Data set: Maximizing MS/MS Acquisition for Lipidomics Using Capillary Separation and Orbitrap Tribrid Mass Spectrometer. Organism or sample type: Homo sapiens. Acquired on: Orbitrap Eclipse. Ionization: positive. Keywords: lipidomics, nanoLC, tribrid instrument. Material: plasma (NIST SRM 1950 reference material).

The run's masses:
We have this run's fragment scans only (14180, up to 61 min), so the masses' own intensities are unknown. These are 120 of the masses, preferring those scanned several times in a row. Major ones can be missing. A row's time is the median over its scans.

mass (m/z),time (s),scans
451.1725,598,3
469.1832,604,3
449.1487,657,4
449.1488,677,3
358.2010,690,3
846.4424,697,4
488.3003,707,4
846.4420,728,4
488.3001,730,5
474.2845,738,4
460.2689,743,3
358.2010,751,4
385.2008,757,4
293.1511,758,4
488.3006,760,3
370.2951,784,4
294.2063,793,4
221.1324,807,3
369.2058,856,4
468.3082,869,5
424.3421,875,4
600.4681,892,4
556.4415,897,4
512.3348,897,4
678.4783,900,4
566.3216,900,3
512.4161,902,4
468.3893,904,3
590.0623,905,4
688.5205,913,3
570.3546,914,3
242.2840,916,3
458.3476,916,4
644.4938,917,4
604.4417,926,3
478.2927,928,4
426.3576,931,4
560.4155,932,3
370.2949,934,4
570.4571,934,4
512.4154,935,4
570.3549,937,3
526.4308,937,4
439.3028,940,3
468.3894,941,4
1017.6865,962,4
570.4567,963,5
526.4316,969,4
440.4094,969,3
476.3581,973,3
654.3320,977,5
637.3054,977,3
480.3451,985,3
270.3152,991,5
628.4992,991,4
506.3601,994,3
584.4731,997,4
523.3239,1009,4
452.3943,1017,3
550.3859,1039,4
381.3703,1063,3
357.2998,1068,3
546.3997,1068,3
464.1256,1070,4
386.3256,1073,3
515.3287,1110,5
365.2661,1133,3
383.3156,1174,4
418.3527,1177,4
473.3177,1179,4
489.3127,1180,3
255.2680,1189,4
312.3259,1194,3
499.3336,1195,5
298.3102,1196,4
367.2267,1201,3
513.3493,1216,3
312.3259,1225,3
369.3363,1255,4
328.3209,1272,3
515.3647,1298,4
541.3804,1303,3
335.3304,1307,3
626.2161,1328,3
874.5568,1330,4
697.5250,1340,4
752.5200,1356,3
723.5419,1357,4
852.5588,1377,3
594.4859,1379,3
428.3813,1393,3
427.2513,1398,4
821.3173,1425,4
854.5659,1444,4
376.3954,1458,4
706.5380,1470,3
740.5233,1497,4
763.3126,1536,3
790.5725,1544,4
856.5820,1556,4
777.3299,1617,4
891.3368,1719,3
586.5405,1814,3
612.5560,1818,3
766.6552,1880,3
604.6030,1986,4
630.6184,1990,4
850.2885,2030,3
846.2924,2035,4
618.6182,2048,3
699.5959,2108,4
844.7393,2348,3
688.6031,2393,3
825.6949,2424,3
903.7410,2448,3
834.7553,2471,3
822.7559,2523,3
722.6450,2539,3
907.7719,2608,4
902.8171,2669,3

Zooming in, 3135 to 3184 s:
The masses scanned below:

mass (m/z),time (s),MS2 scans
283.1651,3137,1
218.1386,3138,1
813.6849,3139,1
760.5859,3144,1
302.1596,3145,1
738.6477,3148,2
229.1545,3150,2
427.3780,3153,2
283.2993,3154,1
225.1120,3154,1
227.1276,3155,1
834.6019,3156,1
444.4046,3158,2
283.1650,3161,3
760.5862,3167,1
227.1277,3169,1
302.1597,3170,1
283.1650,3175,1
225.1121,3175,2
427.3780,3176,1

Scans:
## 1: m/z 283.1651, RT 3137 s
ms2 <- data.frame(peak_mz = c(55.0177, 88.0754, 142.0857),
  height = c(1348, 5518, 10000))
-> Best ion formula, uncertain: C14H23N2O4+.

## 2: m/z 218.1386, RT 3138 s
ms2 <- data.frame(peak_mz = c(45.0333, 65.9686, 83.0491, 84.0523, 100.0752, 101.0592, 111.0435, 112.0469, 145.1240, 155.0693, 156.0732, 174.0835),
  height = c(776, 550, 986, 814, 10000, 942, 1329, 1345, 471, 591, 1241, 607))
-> The ion is C10H20NO4+.

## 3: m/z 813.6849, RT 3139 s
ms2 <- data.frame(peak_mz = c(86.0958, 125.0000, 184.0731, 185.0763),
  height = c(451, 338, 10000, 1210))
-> sphingomyelin; SM 42:2;O2; C47H93N2O6P; [M+H]+. Only the total of carbons and double bonds is known.

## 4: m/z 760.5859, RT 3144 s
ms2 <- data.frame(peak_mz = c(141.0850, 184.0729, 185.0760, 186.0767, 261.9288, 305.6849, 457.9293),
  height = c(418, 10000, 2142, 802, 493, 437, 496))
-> Lipid: PC 34:1 (C42H82NO8P, [M+H]+).

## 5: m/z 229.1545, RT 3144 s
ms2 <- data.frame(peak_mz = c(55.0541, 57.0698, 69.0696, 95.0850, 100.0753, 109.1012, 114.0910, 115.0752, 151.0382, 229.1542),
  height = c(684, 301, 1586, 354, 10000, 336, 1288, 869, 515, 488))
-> Best ion formula, uncertain: C11H21N2O3+.

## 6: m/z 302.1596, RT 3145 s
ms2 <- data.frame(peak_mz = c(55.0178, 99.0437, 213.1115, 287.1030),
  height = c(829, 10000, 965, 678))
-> Likely formula C14H20O6 ([M+NH4]+, ion C14H24NO6+).

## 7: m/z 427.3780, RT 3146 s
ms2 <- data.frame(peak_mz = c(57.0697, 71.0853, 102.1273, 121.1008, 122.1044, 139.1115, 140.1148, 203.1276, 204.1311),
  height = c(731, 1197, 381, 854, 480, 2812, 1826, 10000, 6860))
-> Likely formula C26H50O4 ([M+H]+, ion C26H51O4+). Class: Fatty Acyls.

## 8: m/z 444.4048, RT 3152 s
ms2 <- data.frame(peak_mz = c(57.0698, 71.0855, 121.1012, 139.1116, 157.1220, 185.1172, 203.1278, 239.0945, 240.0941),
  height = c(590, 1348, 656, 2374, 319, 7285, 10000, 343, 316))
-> Likely formula C26H50O4 ([M+NH4]+, ion C26H54NO4+). Class: Fatty Acyls.
Possible structures for C26H50O4 [M+NH4]+ (probability):
- bis (2ethylhexyl) sebacate, CCCCC(CC)COC(=O)CCCCCCCCC(=O)OCC(CC)CCCC 0.22
- Dioctyl sebacate, CCCCCCCCOC(=O)CCCCCCCCC(=O)OCCCCCCCC 0.08
- other 0.70

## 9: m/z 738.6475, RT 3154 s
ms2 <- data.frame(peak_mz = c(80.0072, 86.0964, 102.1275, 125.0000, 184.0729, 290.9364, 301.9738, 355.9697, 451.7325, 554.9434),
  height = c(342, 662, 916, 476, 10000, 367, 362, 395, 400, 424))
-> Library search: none. Formula: undetermined. By mass alone: 102.1275 C6H16N+, 86.0964 C5H12N+.

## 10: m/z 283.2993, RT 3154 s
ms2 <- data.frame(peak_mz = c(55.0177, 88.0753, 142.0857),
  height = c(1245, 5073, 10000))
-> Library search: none. Formula: undetermined. By mass alone: 55.0177 C3H3O+.

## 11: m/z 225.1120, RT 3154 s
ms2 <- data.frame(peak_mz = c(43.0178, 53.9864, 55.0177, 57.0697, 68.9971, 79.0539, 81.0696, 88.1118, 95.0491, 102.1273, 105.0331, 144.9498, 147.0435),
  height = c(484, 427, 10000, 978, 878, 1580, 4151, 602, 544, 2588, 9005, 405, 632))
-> Likely formula C12H16O4 ([M+H]+, ion C12H17O4+).
Possible structures for C12H16O4 [M+H]+ (probability):
- (2-prop-2-enoyloxycyclohexyl) prop-2-enoate, C=CC(=O)OC1CCCCC1OC(=O)C=C 0.10
- (4-prop-2-enoyloxycyclohexyl) prop-2-enoate, C=CC(=O)OC1CCC(OC(=O)C=C)CC1 0.08
- (3-prop-2-enoyloxycyclohexyl) prop-2-enoate, C=CC(=O)OC1CCCC(OC(=O)C=C)C1 0.03
- other 0.79

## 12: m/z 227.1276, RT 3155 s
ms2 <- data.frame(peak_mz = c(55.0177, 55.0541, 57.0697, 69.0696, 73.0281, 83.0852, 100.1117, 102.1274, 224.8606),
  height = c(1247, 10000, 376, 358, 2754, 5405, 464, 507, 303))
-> Likely formula C12H18O4 ([M+H]+, ion C12H19O4+).
Possible structures for C12H18O4 [M+H]+ (probability):
- 1,6-Bis(acryloyloxy)hexane, C=CC(=O)OCCCCCCOC(=O)C=C 0.49
- (3-methyl-5-prop-2-enoyloxypentyl) prop-2-enoate, C=CC(=O)OCCC(C)CCOC(=O)C=C 0.07
- 2-prop-2-enoyloxyhexyl prop-2-enoate, C=CC(=O)OCC(CCCC)OC(=O)C=C 0.04
- 5-prop-2-enoyloxyhexyl prop-2-enoate, C=CC(=O)OCCCCC(C)OC(=O)C=C 0.04
- other 0.36

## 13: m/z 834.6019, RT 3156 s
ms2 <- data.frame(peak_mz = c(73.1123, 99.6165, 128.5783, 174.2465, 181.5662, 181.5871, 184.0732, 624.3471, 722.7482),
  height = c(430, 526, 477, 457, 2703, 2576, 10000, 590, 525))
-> Likely formula C48H84NO8P ([M+H]+, ion C48H85NO8P+). Class: Glycerophospholipids.

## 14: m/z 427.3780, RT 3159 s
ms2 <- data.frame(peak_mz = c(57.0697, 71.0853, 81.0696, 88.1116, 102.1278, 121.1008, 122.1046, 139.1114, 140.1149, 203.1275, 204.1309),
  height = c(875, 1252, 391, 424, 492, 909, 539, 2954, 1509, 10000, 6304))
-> Likely formula C26H50O4 ([M+H]+, ion C26H51O4+). Class: Fatty Acyls.

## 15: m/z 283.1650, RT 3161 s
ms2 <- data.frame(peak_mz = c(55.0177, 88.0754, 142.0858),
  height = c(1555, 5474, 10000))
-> Best ion formula, uncertain: C14H23N2O4+.

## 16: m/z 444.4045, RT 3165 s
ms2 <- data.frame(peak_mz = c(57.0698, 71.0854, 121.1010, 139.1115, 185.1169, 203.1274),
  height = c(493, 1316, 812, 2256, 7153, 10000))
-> The ion is C26H54NO4+. Class: Fatty Acyls.

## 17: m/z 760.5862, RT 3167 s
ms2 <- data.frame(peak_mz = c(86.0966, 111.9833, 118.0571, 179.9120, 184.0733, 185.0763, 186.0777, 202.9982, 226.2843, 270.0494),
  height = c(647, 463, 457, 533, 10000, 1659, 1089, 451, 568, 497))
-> Fragments are those of a phosphatidylcholine. Mass fits PC 34:1, C42H82NO8P, as [M+H]+.

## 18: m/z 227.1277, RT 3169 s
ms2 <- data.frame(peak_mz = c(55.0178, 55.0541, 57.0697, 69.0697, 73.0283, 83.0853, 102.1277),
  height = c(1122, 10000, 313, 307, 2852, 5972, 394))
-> Likely formula C12H18O4 ([M+H]+, ion C12H19O4+).
Possible structures for C12H18O4 [M+H]+ (probability):
- 1,6-Bis(acryloyloxy)hexane, C=CC(=O)OCCCCCCOC(=O)C=C 0.49
- (3-methyl-5-prop-2-enoyloxypentyl) prop-2-enoate, C=CC(=O)OCCC(C)CCOC(=O)C=C 0.07
- 2-prop-2-enoyloxyhexyl prop-2-enoate, C=CC(=O)OCC(CCCC)OC(=O)C=C 0.04
- 5-prop-2-enoyloxyhexyl prop-2-enoate, C=CC(=O)OCCCCC(C)OC(=O)C=C 0.04
- other 0.36

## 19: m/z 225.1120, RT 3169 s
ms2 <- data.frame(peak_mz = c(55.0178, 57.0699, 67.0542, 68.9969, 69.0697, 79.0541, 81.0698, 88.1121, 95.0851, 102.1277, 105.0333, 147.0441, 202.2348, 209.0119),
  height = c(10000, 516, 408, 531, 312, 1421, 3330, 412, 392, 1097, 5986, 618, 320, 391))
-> Likely formula C12H16O4 ([M+H]+, ion C12H17O4+).
Possible structures for C12H16O4 [M+H]+ (probability):
- (2-prop-2-enoyloxycyclohexyl) prop-2-enoate, C=CC(=O)OC1CCCCC1OC(=O)C=C 0.10
- (4-prop-2-enoyloxycyclohexyl) prop-2-enoate, C=CC(=O)OC1CCC(OC(=O)C=C)CC1 0.08
- (3-prop-2-enoyloxycyclohexyl) prop-2-enoate, C=CC(=O)OC1CCCC(OC(=O)C=C)C1 0.03
- other 0.79

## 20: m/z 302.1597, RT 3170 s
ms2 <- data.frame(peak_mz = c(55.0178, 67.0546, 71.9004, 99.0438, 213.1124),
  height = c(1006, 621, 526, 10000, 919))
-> Likely formula C14H20O6 ([M+NH4]+, ion C14H24NO6+).

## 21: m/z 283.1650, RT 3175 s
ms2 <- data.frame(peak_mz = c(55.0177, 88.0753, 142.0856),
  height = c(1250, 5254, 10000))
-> Best ion formula, uncertain: C14H23N2O4+.

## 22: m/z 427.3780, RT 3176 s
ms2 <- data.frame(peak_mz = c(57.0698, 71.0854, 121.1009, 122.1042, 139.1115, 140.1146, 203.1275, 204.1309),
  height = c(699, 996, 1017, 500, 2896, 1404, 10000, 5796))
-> Likely formula C26H50O4 ([M+H]+, ion C26H51O4+). Class: Fatty Acyls.

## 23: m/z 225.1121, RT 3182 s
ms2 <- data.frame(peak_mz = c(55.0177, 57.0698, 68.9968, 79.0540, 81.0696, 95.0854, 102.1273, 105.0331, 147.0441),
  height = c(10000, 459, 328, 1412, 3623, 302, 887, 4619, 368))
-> The ion is C12H17O4+.

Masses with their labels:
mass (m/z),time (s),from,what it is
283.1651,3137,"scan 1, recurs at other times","tentatively C14H23N2O4+ (perhaps background, or a peak's tail)"
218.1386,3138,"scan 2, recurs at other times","C10H20NO4+ (perhaps background, or a peak's tail)"
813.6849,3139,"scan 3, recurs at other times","SM 42:2;O2, C47H93N2O6P [M+H]+ (perhaps background, or a peak's tail)"
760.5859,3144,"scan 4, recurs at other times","PC 34:1, C42H82NO8P [M+H]+ (perhaps background, or a peak's tail)"
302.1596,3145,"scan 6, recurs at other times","probably C14H20O6 [M+NH4]+ (perhaps background, or a peak's tail)"
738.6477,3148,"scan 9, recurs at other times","unknown (perhaps background, or a peak's tail)"
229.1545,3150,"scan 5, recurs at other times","tentatively C11H21N2O3+ (perhaps background, or a peak's tail)"
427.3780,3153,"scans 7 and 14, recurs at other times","probably C26H50O4 [M+H]+ (perhaps background, or a peak's tail)"
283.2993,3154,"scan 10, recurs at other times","unknown (perhaps background, or a peak's tail)"
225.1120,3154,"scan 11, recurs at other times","probably C12H16O4 [M+H]+ (perhaps background, or a peak's tail)"
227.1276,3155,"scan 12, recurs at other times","probably C12H18O4 [M+H]+ (perhaps background, or a peak's tail)"
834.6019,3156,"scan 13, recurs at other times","probably C48H84NO8P [M+H]+ (perhaps background, or a peak's tail)"
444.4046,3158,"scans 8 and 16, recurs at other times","probably C26H50O4 [M+NH4]+ (perhaps background, or a peak's tail)"
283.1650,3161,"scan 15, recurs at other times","tentatively C14H23N2O4+ (perhaps background, or a peak's tail)"
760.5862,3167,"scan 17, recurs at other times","PC 34:1, C42H82NO8P [M+H]+ (perhaps background, or a peak's tail)"
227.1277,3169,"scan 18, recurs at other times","probably C12H18O4 [M+H]+ (perhaps background, or a peak's tail)"
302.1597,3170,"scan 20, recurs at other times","probably C14H20O6 [M+NH4]+ (perhaps background, or a peak's tail)"
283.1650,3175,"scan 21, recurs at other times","tentatively C14H23N2O4+ (perhaps background, or a peak's tail)"
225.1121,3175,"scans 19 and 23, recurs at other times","probably C12H16O4 [M+H]+ (perhaps background, or a peak's tail)"
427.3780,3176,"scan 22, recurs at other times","probably C26H50O4 [M+H]+ (perhaps background, or a peak's tail)"